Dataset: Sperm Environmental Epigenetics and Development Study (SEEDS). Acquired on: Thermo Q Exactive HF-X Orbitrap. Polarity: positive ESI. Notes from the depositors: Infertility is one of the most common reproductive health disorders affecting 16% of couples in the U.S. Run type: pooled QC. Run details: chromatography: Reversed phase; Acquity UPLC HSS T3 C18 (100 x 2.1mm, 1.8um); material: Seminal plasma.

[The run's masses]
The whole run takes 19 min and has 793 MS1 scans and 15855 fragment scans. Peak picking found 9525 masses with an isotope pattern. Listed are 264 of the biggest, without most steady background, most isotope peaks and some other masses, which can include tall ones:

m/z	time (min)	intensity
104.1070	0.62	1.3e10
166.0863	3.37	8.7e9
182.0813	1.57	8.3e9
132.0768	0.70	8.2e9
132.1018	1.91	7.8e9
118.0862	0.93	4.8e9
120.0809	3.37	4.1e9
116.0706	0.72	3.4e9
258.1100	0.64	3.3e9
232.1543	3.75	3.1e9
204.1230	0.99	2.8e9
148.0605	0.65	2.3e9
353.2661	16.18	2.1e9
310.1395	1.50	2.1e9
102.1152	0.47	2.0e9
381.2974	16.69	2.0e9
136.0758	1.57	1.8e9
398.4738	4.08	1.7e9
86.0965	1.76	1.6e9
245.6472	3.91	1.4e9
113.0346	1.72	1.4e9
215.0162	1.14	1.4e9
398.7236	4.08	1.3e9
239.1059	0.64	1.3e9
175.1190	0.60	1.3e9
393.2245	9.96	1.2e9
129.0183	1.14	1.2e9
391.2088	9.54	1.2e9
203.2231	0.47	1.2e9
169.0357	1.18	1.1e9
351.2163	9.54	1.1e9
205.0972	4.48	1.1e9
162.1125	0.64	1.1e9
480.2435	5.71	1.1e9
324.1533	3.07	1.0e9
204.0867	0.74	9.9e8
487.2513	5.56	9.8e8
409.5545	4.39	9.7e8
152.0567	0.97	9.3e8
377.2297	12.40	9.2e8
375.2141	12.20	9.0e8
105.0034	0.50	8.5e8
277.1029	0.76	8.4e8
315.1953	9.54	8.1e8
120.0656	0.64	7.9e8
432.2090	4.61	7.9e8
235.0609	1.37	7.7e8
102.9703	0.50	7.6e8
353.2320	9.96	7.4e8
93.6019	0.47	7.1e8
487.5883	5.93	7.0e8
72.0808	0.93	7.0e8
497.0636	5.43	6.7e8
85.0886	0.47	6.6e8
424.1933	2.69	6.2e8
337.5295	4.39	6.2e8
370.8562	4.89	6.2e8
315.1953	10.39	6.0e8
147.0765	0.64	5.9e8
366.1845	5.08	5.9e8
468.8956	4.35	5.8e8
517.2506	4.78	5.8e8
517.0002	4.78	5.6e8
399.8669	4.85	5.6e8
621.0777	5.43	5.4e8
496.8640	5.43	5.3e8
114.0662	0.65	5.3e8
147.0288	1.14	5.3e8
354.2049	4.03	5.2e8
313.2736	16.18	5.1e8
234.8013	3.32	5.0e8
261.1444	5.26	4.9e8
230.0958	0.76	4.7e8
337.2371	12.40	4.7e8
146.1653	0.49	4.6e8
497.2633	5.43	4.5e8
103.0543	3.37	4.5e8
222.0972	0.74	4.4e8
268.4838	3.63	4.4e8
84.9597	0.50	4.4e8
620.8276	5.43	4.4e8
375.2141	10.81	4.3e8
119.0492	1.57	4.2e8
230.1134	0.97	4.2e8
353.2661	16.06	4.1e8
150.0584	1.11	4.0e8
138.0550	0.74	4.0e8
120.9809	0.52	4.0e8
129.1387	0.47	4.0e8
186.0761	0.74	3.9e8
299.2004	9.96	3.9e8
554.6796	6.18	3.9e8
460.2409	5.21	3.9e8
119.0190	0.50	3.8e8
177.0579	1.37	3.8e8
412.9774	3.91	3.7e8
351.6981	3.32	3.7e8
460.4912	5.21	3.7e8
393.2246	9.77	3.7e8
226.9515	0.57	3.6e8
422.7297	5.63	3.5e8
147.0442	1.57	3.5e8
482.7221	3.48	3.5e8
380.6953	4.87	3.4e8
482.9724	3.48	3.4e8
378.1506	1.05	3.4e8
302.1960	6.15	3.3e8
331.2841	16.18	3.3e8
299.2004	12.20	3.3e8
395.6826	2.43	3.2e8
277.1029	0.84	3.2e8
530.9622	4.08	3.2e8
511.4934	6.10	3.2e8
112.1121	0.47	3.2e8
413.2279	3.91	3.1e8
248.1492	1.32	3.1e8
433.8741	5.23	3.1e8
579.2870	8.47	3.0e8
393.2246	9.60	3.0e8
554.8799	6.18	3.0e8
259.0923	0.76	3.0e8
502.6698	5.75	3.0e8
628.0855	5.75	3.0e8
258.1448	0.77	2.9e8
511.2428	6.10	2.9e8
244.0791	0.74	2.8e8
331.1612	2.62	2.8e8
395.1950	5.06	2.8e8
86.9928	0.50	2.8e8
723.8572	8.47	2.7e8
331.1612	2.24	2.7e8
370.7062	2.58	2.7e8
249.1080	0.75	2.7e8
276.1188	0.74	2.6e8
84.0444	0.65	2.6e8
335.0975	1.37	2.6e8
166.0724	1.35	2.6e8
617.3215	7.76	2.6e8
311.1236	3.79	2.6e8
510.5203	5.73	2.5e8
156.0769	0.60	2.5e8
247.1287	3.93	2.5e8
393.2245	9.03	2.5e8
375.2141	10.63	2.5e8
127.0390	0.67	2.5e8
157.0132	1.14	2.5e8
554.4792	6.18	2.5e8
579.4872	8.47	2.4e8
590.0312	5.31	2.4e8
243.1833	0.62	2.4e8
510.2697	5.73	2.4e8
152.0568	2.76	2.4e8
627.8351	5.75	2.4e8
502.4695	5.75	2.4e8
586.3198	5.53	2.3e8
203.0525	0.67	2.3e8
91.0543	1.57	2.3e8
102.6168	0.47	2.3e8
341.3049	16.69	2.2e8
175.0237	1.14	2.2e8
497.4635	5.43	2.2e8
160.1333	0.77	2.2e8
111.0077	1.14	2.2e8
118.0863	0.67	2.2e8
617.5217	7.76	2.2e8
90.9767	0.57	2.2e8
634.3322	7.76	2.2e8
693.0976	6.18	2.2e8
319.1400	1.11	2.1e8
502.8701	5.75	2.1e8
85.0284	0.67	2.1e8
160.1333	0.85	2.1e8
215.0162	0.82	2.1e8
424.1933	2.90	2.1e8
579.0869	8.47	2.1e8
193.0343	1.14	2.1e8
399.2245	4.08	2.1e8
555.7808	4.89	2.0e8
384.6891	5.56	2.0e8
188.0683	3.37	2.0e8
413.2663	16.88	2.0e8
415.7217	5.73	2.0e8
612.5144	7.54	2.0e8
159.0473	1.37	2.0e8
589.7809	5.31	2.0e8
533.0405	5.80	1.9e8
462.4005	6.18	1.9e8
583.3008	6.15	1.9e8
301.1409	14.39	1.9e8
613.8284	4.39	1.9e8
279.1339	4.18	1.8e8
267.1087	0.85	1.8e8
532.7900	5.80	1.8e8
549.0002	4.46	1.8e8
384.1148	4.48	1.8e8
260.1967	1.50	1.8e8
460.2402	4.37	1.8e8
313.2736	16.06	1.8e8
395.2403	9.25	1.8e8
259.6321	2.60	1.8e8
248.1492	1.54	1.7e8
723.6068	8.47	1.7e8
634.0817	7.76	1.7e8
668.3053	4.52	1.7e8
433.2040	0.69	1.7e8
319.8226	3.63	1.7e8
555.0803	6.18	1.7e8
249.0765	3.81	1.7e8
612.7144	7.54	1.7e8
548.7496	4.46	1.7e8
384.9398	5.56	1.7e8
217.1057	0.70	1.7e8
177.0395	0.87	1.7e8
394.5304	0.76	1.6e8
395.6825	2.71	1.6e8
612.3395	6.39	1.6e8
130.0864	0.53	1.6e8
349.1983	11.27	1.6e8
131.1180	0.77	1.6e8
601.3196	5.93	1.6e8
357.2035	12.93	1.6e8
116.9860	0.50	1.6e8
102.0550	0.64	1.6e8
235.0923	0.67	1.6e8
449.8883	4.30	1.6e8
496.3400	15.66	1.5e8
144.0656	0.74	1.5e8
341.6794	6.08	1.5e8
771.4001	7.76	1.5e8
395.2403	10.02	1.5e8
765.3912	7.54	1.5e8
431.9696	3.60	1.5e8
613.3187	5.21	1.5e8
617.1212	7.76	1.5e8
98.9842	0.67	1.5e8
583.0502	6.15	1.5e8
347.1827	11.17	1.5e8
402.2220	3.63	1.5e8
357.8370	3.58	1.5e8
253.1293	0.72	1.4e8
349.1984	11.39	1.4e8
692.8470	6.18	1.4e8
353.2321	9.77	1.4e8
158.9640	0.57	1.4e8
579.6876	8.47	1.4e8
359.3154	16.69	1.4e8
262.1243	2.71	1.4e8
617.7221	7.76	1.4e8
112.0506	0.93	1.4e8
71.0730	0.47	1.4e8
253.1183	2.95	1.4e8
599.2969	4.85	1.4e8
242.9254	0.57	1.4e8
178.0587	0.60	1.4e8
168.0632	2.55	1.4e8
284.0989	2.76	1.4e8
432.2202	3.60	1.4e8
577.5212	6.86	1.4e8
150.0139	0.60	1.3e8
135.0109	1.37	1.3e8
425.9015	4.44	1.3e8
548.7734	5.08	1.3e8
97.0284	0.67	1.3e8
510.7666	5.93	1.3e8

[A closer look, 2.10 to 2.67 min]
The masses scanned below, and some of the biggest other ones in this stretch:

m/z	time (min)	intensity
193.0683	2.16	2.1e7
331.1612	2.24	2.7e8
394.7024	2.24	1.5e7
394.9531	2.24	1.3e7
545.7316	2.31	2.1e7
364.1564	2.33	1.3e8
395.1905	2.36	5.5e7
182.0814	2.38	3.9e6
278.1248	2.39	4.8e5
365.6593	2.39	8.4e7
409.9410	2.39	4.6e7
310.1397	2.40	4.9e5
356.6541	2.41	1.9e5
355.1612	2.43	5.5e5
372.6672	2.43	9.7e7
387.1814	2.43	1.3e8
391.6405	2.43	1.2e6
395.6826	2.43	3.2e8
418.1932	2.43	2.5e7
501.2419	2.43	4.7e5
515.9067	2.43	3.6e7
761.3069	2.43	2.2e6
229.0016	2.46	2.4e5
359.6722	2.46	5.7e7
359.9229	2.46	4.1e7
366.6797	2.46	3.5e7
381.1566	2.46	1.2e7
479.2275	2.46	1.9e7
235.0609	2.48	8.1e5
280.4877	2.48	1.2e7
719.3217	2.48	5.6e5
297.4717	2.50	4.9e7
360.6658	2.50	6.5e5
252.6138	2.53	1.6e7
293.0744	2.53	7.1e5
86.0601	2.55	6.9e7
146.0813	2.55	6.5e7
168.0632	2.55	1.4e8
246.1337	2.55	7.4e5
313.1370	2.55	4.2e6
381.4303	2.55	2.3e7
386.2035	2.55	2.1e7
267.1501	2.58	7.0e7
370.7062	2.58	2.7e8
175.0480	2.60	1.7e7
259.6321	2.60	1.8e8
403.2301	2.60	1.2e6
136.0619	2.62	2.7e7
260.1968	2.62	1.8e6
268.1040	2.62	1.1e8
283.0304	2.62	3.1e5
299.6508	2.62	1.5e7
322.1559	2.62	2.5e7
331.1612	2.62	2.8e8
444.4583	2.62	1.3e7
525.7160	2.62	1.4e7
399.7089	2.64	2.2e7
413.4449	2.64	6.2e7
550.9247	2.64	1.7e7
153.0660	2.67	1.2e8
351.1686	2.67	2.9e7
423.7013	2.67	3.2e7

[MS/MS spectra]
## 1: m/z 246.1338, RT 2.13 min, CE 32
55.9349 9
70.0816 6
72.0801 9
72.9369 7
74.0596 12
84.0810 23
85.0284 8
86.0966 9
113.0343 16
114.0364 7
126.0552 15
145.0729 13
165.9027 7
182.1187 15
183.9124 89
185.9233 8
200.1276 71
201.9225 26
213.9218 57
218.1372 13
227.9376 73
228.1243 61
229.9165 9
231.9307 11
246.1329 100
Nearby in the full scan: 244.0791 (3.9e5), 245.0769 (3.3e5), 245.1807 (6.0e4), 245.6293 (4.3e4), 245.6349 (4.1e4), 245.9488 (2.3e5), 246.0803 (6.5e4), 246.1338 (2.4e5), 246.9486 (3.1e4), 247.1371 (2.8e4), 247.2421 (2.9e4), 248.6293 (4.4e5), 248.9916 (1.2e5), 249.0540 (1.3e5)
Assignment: Best ion formula, uncertain: C11H20NO5+. The spectrum may be mixed.

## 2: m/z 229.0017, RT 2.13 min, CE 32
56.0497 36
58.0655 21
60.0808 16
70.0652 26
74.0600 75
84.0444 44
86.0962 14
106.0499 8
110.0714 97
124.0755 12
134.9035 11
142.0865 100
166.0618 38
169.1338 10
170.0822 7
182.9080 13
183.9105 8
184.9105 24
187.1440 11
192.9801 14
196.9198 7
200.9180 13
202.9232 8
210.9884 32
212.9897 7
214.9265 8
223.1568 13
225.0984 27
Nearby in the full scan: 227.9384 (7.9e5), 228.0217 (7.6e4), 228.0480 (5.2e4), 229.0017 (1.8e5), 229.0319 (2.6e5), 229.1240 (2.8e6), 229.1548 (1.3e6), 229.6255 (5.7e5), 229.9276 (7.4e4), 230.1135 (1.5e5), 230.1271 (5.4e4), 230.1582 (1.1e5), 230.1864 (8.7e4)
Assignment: No confident formula. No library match. The spectrum may be mixed.

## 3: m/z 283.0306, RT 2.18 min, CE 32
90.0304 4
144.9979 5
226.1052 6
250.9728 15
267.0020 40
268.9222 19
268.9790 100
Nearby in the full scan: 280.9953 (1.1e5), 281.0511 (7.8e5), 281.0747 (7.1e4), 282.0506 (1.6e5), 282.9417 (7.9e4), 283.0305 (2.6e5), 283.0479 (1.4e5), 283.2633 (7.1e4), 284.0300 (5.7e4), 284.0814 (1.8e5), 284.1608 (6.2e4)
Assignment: Likely inorganic or metal-containing ion. Confidence 0.80. The spectrum may be mixed.

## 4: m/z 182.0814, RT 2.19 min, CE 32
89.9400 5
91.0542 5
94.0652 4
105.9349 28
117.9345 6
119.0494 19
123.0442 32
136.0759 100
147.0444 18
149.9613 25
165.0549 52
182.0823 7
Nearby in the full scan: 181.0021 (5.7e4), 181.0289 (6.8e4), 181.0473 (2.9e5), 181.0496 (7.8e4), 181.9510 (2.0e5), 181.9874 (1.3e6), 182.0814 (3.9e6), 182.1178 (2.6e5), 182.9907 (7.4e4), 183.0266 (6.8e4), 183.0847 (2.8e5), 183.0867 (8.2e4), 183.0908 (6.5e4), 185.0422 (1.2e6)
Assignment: Likely Tyrosine, NC(Cc1ccc(O)cc1)C(=O)O (C9H11NO3, [M+H]+). Confidence 0.72.
Possible structures for C9H11NO3 [M+H]+ (probability): Tyrosine, NC(Cc1ccc(O)cc1)C(=O)O: 0.72; other: 0.28
Peak formulas, by exact mass: 91.0542: C7H7+ benzyl/tropylium; 94.0652: C6H8N+ (C3H4O3 lost); 119.0494: C8H7O+ (CH5NO2 lost); 123.0442: C7H7O2+ (C2H5NO lost); 136.0759: C8H10NO+ tyrosine immonium; 147.0444: C9H7O2+ (H2O + NH3 lost); 165.0549: C9H9O3+ (NH3 lost); 182.0823: C9H12NO3+ (precursor)

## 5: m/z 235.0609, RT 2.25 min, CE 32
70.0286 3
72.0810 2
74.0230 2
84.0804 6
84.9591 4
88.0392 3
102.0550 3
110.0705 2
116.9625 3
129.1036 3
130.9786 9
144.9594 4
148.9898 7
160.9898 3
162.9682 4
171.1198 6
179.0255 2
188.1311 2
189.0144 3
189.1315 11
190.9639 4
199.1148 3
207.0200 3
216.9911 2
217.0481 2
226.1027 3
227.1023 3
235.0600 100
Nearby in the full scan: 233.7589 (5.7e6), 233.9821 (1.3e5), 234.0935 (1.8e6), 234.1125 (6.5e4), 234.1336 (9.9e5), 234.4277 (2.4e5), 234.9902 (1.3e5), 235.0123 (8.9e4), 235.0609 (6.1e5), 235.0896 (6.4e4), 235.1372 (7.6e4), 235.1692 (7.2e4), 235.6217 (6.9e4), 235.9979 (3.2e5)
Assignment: Fragments with one fitting formula: 102.0550 C4H8NO2+, 88.0392 C3H6NO2+, 72.0810 C4H10N+, 70.0286 C3H4NO+. No confident formula. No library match. The spectrum may be mixed.

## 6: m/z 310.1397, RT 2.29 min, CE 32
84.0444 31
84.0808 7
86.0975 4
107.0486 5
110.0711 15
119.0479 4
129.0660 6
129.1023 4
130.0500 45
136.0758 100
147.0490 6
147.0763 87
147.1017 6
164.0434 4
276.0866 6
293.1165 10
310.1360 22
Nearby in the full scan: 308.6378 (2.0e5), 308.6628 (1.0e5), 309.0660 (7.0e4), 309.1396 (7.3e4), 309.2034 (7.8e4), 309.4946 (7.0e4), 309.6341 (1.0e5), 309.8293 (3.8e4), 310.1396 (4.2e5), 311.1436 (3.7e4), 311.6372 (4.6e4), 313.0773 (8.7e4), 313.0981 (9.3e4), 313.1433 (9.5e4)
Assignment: [M+H]+ of C14H19N3O5; probably tyrosylglutamine, NC(=O)CCC(NC(=O)C(N)Cc1ccc(O)cc1)C(=O)O or a near isomer. Confidence 0.76. Class: Carboxylic acids and derivatives.
Peak formulas, by exact mass: 84.0444: C4H6NO+; 84.0808: C5H10N+; 86.0975: C5H12N+; 107.0486: C7H7O+; 110.0711: C5H8N3+; 129.0660: C5H9N2O2+ (C9H11NO3 lost); 129.1023: C6H13N2O+ (C8H7NO4 lost); 130.0500: C5H8NO3+ (C9H12N2O2 lost); 136.0758: C8H10NO+ (C6H10N2O4 lost); 147.0763: C5H11N2O3+ (C9H9NO2 lost); 147.1017: C7H15O3+ (C7H5N3O2 lost)

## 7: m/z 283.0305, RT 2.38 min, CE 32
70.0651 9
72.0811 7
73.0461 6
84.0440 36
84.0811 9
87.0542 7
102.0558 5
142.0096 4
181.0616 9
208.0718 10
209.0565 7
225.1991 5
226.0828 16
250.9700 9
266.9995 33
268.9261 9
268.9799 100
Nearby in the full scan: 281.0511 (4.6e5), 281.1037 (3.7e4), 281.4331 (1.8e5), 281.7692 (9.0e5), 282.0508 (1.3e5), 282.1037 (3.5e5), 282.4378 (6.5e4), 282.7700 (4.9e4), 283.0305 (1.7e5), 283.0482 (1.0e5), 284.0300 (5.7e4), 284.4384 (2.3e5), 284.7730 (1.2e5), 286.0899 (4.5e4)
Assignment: Likely inorganic or metal-containing ion. A better scan would help confirm this. Confidence 0.78. The spectrum may be mixed.

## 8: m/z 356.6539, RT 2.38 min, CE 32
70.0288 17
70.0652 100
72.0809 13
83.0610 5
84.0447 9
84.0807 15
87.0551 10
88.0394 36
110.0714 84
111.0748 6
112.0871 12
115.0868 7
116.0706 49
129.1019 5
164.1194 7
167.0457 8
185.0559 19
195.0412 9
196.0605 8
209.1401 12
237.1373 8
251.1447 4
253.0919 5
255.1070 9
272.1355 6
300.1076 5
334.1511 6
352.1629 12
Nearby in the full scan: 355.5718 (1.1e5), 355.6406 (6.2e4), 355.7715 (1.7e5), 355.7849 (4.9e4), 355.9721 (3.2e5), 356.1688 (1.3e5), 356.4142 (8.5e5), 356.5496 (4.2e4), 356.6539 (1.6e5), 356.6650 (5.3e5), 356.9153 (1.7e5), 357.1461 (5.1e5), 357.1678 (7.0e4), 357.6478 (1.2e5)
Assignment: Fragments with one fitting formula: 129.1019 C6H13N2O+, 116.0706 C5H10NO2+, 115.0868 C5H11N2O+, 112.0871 C5H10N3+, 110.0714 C5H8N3+, 88.0394 C3H6NO2+, 87.0551 C3H7N2O+, 84.0807 C5H10N+, 84.0447 C4H6NO+, 83.0610 C4H7N2+, 72.0809 C4H10N+, 70.0652 C4H8N+, 70.0288 C3H4NO+. No confident formula. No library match. The spectrum may be mixed.

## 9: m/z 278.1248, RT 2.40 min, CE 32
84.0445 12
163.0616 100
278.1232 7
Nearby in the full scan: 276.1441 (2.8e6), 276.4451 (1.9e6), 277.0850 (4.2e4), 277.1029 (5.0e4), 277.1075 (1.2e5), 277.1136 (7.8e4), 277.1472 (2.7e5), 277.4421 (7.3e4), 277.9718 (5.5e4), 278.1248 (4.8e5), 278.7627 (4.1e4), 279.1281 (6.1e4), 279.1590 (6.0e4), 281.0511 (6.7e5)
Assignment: Likely Queuine, Nc1nc2[nH]cc(CNC3C=CC(O)C3O)c2c(=O)[nH]1 (C12H15N5O3, [M+H]+). Confidence 0.80. Class: Pyrrolopyrimidines.
Possible structures for C12H15N5O3 [M+H]+ (probability): Queuine, Nc1nc2[nH]cc(CNC3C=CC(O)C3O)c2c(=O)[nH]1: 0.80; other: 0.20
Peak formulas, by exact mass: 84.0445: C4H6NO+ (C8H10N4O2 lost); 163.0616: C7H7N4O+ (piece *Cc1c[nH]c2nc(N)[nH]c(=O)c12); 278.1232: C12H16N5O3+ (precursor)

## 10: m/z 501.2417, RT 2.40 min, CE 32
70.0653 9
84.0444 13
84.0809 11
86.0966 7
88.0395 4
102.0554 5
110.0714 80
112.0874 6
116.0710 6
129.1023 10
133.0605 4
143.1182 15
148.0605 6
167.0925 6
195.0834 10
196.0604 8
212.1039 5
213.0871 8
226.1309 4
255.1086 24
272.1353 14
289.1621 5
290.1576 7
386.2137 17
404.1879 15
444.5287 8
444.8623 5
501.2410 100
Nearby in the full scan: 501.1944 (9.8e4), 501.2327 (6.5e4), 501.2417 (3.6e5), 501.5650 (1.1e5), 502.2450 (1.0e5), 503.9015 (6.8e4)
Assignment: Likely formula C19H32N8O8 ([M+H]+, ion C19H33N8O8+). Confidence 0.92. Class: Polypeptides. A better scan would help confirm this.
Possible structures for C19H32N8O8 [M+H]+ (probability): N=C(N)NCCCC(NC(=O)C(N)CC(=O)O)C(=O)NC(CC(N)=O)C(=O)N1CCCC1C(=O)O (in silico): 0.19; other: 0.81
Peak formulas, by exact mass: 70.0653: C4H8N+; 84.0444: C4H6NO+; 84.0809: C5H10N+; 86.0966: C5H12N+; 88.0395: C3H6NO2+; 102.0554: C4H8NO2+; 110.0714: C5H8N3+; 112.0874: C5H10N3+; 116.0710: C5H10NO2+; 129.1023: C6H13N2O+; 133.0605: C4H9N2O3+; 143.1182: C7H15N2O+; 148.0605: C5H10NO4+; 196.0604: C9H10NO4+; 212.1039: C9H14N3O3+; 213.0871: C9H13N2O4+; 226.1309: C9H16N5O2+; 272.1353: C10H18N5O4+; 289.1621: C10H21N6O4+; 290.1576: C9H20N7O4+; 386.2137: C15H28N7O5+ (C4H5NO3 lost); 404.1879: C14H26N7O7+ (C5H7NO lost); 501.2410: C19H33N8O8+ (precursor)

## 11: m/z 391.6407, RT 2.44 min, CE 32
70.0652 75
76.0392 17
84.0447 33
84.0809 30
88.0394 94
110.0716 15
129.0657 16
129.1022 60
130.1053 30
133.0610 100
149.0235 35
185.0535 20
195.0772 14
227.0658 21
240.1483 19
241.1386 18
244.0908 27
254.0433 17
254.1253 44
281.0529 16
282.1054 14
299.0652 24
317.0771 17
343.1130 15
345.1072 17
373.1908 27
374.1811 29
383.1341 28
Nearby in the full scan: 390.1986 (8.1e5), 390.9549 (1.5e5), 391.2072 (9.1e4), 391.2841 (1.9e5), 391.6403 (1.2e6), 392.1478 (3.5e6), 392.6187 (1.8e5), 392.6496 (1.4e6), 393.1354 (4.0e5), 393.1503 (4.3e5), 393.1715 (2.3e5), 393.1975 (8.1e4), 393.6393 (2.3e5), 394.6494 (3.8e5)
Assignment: Fragments with one fitting formula: 129.1022 C6H13N2O+, 129.0657 C5H9N2O2+, 110.0716 C5H8N3+, 88.0394 C3H6NO2+, 84.0809 C5H10N+, 84.0447 C4H6NO+, 76.0392 C2H6NO2+, 70.0652 C4H8N+. No confident formula. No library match. The spectrum may be mixed.

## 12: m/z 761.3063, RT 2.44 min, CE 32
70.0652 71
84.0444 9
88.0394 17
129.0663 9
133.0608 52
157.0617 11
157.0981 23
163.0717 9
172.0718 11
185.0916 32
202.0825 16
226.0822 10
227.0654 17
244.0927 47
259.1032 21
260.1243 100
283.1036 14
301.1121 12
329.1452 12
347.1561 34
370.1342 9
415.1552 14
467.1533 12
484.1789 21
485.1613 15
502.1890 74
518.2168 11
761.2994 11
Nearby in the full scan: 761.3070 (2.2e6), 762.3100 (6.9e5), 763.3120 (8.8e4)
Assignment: Likely formula C28H44N10O15 ([M+H]+, ion C28H45N10O15+). Confidence 0.83. Class: Polypeptides.
Possible structures for C28H44N10O15 [M+H]+ (probability): NC(=O)CCC(NC(=O)C(N)CC(=O)O)C(=O)NCC(=O)NC(CC(N)=O)C(=O)NC(CO)C(=O)N1CCCC1C(=O)NC(CO)C(=O)NCC(=O)O (in silico): 0.11; other: 0.89
Peak formulas, by exact mass: 70.0652: C4H8N+; 84.0444: C4H6NO+; 88.0394: C3H6NO2+; 129.0663: C5H9N2O2+; 133.0608: C4H9N2O3+; 157.0617: C6H9N2O3+; 157.0981: C7H13N2O2+; 163.0717: C5H11N2O4+; 172.0718: C6H10N3O3+; 185.0916: C8H13N2O3+; 202.0825: C7H12N3O4+; 226.0822: C9H12N3O4+; 227.0654: C7H9N5O4+•; 244.0927: C9H14N3O5+; 260.1243: C10H18N3O5+; 467.1533: C18H23N6O9+; 761.2994: C28H45N10O15+ (precursor)

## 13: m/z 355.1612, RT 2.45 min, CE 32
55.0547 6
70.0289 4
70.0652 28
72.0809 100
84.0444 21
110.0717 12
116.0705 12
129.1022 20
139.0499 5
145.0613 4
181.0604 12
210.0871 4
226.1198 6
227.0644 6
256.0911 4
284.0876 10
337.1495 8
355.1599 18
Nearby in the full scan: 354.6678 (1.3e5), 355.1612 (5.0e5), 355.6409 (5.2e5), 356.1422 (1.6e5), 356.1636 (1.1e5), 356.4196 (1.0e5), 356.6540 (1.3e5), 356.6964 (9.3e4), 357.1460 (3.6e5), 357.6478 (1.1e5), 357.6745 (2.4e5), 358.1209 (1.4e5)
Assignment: Likely formula C15H22N4O6 ([M+H]+, ion C15H23N4O6+). Confidence 0.76. The spectrum may be mixed.
Peak formulas, by exact mass: 55.0547: C4H7+; 70.0289: C3H4NO+; 70.0652: C4H8N+; 72.0809: C4H10N+; 84.0444: C4H6NO+; 110.0717: C5H8N3+; 116.0705: C5H10NO2+; 129.1022: C6H13N2O+; 139.0499: C6H7N2O2+; 145.0613: C5H9N2O3+; 181.0604: C8H9N2O3+ (C7H14N2O3 lost); 210.0871: C9H12N3O3+ (C6H11NO3 lost); 284.0876: C11H14N3O6+ (C4H9N lost); 355.1599: C15H23N4O6+ (precursor)

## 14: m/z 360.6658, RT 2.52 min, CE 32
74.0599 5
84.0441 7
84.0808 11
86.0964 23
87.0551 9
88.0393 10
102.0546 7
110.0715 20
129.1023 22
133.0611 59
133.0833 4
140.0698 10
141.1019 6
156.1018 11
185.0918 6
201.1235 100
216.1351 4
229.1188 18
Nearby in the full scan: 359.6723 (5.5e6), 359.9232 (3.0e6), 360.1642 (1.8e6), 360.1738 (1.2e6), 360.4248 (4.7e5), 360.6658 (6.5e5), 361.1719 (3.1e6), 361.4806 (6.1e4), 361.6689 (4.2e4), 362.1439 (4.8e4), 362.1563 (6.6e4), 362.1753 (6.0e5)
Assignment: Fragments with one fitting formula: 156.1018 C8H14NO2+, 141.1019 C7H13N2O+, 129.1023 C6H13N2O+, 110.0715 C5H8N3+, 102.0546 C4H8NO2+, 88.0393 C3H6NO2+, 87.0551 C3H7N2O+, 86.0964 C5H12N+, 84.0808 C5H10N+, 84.0441 C4H6NO+. No confident formula. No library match. The spectrum may be mixed.

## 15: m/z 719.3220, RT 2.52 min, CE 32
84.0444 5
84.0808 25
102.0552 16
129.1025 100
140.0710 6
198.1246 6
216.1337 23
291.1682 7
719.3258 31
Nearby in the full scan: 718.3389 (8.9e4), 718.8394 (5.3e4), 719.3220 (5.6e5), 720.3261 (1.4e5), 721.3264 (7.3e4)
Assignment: Best ion formula, uncertain: C28H47N8O14+. Confidence 0.58.
Peak formulas, by exact mass: 84.0444: C4H6NO+; 84.0808: C5H10N+; 102.0552: C4H8NO2+; 129.1025: C6H13N2O+; 140.0710: C7H10NO2+; 198.1246: C9H16N3O2+; 216.1337: C9H18N3O3+; 291.1682: C12H19N8O+; 719.3258: C28H47N8O14+ (precursor)

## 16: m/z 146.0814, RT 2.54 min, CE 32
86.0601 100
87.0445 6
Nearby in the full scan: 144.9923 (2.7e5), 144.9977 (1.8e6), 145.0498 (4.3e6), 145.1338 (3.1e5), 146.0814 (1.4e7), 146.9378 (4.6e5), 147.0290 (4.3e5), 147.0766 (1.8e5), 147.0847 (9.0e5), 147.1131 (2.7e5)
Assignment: Likely 4-acetamidobutanoate, CC(=O)NCCCC(=O)O (C6H11NO3, [M+H]+). Confidence 0.76.
Possible structures for C6H11NO3 [M+H]+ (probability): 4-acetamidobutanoate, CC(=O)NCCCC(=O)O: 0.76; other: 0.24
Peak formulas, by exact mass: 86.0601: C4H8NO+ (piece *CCNC(C)=O); 87.0445: C4H7O2+ (piece *CCCC(=O)O)

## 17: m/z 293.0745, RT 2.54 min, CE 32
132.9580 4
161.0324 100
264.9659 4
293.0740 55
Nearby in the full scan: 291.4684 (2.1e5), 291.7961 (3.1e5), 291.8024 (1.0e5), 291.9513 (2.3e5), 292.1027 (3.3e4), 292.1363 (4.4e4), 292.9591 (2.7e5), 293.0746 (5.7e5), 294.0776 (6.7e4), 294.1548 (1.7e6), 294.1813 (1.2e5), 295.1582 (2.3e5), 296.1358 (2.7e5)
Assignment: Likely formula C11H14N2O6 ([M+Na]+, ion C11H14N2NaO6+). Confidence 0.83.
Peak formulas, by exact mass: 161.0324: C6H6N2NaO2+ (C5H8O4 lost); 293.0740: C11H14N2NaO6+ (precursor)

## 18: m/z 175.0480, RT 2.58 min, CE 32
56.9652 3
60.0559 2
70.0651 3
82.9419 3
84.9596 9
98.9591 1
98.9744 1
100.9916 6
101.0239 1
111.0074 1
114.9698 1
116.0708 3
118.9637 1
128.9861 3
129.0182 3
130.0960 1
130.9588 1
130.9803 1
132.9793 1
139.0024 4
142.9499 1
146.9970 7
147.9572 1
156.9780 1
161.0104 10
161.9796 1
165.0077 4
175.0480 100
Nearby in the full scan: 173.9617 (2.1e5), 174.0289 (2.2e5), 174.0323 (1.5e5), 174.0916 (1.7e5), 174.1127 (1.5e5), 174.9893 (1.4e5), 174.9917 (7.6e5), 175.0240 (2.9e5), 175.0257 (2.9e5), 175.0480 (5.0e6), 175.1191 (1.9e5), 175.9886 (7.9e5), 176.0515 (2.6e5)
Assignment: Composition C7H8N2NaO2+; not identified further. This ion alone may not settle the call.

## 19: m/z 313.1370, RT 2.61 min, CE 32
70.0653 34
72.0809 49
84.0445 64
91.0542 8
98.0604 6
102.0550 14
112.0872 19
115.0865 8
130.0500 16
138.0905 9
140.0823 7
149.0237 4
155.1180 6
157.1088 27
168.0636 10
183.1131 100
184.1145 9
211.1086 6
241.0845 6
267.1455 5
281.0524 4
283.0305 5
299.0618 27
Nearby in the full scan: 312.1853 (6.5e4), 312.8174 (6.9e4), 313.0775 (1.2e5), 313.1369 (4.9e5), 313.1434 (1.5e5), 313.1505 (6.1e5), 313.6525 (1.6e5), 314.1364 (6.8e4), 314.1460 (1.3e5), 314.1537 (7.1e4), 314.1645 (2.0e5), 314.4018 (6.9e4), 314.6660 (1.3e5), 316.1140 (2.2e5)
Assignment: Appears at about the same time as scan 16, and the two masses fit one molecule, C6H11NO3, as [M+H]+ there and [2M+Na]+ here. So this ion is probably C12H22N2NaO6+.
Peak formulas, by exact mass: 70.0653: C4H8N+; 72.0809: C4H10N+; 84.0445: C4H6NO+; 91.0542: C7H7+; 98.0604: C5H8NO+; 102.0550: C4H8NO2+; 115.0865: C5H11N2O+ (C7H11NaO5 lost); 130.0500: C5H8NO3+ (C7H14NNaO3 lost); 138.0905: C8H12NO+ (C4H10NNaO5 lost); 149.0237: C8H5O3+; 155.1180: C8H15N2O+ (C4H7NaO5 lost); 168.0636: C6H11NNaO3+ (C6H11NO3 lost); 183.1131: C9H15N2O2+ (C3H7NaO4 lost); 211.1086: C10H15N2O3+

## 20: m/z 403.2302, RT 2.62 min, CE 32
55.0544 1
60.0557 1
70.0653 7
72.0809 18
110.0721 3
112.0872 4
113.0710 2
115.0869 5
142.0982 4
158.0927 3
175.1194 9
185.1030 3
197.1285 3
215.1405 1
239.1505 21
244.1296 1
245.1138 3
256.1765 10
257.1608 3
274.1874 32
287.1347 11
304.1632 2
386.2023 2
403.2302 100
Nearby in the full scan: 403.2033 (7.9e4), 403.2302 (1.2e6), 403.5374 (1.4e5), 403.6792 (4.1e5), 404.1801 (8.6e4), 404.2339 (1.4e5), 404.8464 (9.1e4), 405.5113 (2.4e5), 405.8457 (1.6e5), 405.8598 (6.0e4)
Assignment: Tentatively Val-Arg-Glu, CC(C)C(N)C(=O)NC(CCCN=C(N)N)C(=O)NC(CCC(=O)O)C(=O)O or a related isomer (C16H30N6O6, [M+H]+). Confidence 0.52. Class: Polypeptides.
Possible structures for C16H30N6O6 [M+H]+ (probability): Val-Arg-Glu, CC(C)C(N)C(=O)NC(CCCN=C(N)N)C(=O)NC(CCC(=O)O)C(=O)O: 0.22; other: 0.78
Peak formulas, by exact mass: 55.0544: C4H7+; 70.0653: C4H8N+; 72.0809: C4H10N+; 110.0721: C5H8N3+; 112.0872: C5H10N3+; 113.0710: C5H9N2O+; 115.0869: C5H11N2O+; 142.0982: C6H12N3O+; 158.0927: C6H12N3O2+; 175.1194: C6H15N4O2+; 185.1030: C7H13N4O2+; 197.1285: C10H17N2O2+; 239.1505: C11H19N4O2+ (C5H12N2O4 lost); 244.1296: C10H18N3O4+ (C6H13N3O2 lost); 245.1138: C10H17N2O5+ (C6H14N4O lost); 256.1765: C11H22N5O2+ (C5H9NO4 lost); 257.1608: C11H21N4O3+ (C5H10N2O3 lost); 274.1874: C11H24N5O3+ (C5H7NO3 lost); 287.1347: C11H19N4O5+ (C5H12N2O lost); 403.2302: C16H31N6O6+ (precursor)

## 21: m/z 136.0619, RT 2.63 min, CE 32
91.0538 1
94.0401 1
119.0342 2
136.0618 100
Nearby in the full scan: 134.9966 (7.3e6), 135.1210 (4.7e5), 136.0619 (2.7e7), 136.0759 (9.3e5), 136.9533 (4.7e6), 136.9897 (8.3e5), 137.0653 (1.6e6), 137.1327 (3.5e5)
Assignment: Composition C5H6N5+; not identified further. A better scan would help confirm this.

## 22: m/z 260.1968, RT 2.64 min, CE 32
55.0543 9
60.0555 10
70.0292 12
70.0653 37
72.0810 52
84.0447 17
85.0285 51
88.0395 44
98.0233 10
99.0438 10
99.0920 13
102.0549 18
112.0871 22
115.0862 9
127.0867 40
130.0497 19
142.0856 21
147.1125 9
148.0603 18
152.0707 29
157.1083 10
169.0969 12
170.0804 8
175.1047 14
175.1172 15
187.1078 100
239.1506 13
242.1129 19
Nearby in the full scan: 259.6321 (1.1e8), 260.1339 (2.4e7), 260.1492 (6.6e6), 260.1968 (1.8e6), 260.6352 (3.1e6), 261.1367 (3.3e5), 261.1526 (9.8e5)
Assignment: Likely formula C12H25N3O3 ([M+H]+, ion C12H26N3O3+). Confidence 0.91. Class: Carboxylic acids and derivatives. A better scan would help confirm this. The spectrum may be mixed.
Peak formulas, by exact mass: 55.0543: C4H7+; 70.0292: C3H4NO+ (C9H22N2O2 lost); 70.0653: C4H8N+ (C8H18N2O3 lost); 72.0810: C4H10N+ (C8H16N2O3 lost); 84.0447: C4H6NO+ (C8H20N2O2 lost); 85.0285: C4H5O2+ (C8H21N3O lost); 88.0395: C3H6NO2+ (C9H20N2O lost); 98.0233: C4H4NO2+; 99.0438: C5H7O2+ (C7H19N3O lost); 99.0920: C5H11N2+ (C7H15NO3 lost); 102.0549: C4H8NO2+ (C8H18N2O lost); 112.0871: C5H10N3+ (C7H16O3 lost); 115.0862: C5H11N2O+ (C7H15NO2 lost); 127.0867: C6H11N2O+ (C6H15NO2 lost); 130.0497: C5H8NO3+ (C7H18N2 lost); 142.0856: C7H12NO2+ (C5H14N2O lost); 147.1125: C6H15N2O2+ (C6H11NO lost); 187.1078: C8H15N2O3+ (C4H11N lost)

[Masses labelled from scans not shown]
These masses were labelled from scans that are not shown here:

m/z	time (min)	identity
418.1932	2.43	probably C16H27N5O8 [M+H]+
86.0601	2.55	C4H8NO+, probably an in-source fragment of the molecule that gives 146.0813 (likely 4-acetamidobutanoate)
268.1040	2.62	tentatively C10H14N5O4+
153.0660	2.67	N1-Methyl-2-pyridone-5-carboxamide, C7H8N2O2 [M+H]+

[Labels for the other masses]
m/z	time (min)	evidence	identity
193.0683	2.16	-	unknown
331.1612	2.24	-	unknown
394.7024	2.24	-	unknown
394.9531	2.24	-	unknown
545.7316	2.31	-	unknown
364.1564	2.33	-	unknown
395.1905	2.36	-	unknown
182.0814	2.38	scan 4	likely Tyrosine, C9H11NO3 [M+H]+
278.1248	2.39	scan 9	likely Queuine, C12H15N5O3 [M+H]+
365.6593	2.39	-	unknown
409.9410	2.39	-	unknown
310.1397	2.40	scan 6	likely tyrosylglutamine or an isomer, C14H19N3O5 [M+H]+
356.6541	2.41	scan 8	unknown
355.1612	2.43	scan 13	probably C15H22N4O6 [M+H]+ (the spectrum may be mixed)
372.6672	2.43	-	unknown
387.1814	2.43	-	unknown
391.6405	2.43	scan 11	unknown
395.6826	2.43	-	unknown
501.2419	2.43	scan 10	probably C19H32N8O8 [M+H]+
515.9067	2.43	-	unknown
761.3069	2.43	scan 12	probably C28H44N10O15 [M+H]+
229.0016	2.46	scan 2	unknown
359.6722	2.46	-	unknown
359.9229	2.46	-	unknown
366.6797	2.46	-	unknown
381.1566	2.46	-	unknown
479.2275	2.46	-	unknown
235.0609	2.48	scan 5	unknown
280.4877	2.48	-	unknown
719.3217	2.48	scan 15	tentatively C28H47N8O14+
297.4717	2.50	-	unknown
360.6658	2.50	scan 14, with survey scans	probably an isotope peak of 360.1643
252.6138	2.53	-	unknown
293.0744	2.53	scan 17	probably C11H14N2O6 [M+Na]+
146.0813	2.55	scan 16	likely 4-acetamidobutanoate, C6H11NO3 [M+H]+
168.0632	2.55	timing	probably [M+Na]+ of the molecule that gives 146.0813 (likely 4-acetamidobutanoate)
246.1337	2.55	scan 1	tentatively C11H20NO5+ (the spectrum may be mixed)
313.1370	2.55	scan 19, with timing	probably [2M+Na]+ of the molecule that gives 146.0813 (likely 4-acetamidobutanoate)
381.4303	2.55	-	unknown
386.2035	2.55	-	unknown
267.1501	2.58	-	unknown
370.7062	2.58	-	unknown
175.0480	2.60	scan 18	probably C7H8N2NaO2+
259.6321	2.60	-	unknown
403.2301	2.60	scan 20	tentatively Val-Arg-Glu or an isomer, C16H30N6O6 [M+H]+
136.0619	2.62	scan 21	probably C5H6N5+
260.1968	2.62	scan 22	probably C12H25N3O3 [M+H]+ (the spectrum may be mixed)
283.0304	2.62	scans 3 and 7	probably an inorganic or metal-containing ion
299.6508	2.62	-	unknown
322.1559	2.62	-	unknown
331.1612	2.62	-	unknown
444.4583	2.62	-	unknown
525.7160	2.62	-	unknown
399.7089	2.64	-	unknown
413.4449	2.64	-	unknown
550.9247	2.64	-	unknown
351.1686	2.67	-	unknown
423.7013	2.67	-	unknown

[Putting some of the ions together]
- At 2.55 min, 4 masses probably come from one molecule, likely 4-acetamidobutanoate (C6H11NO3): 146.0813 [M+H]+, 168.0632 [M+Na]+, 313.1370 [2M+Na]+ and 86.0601 fragment.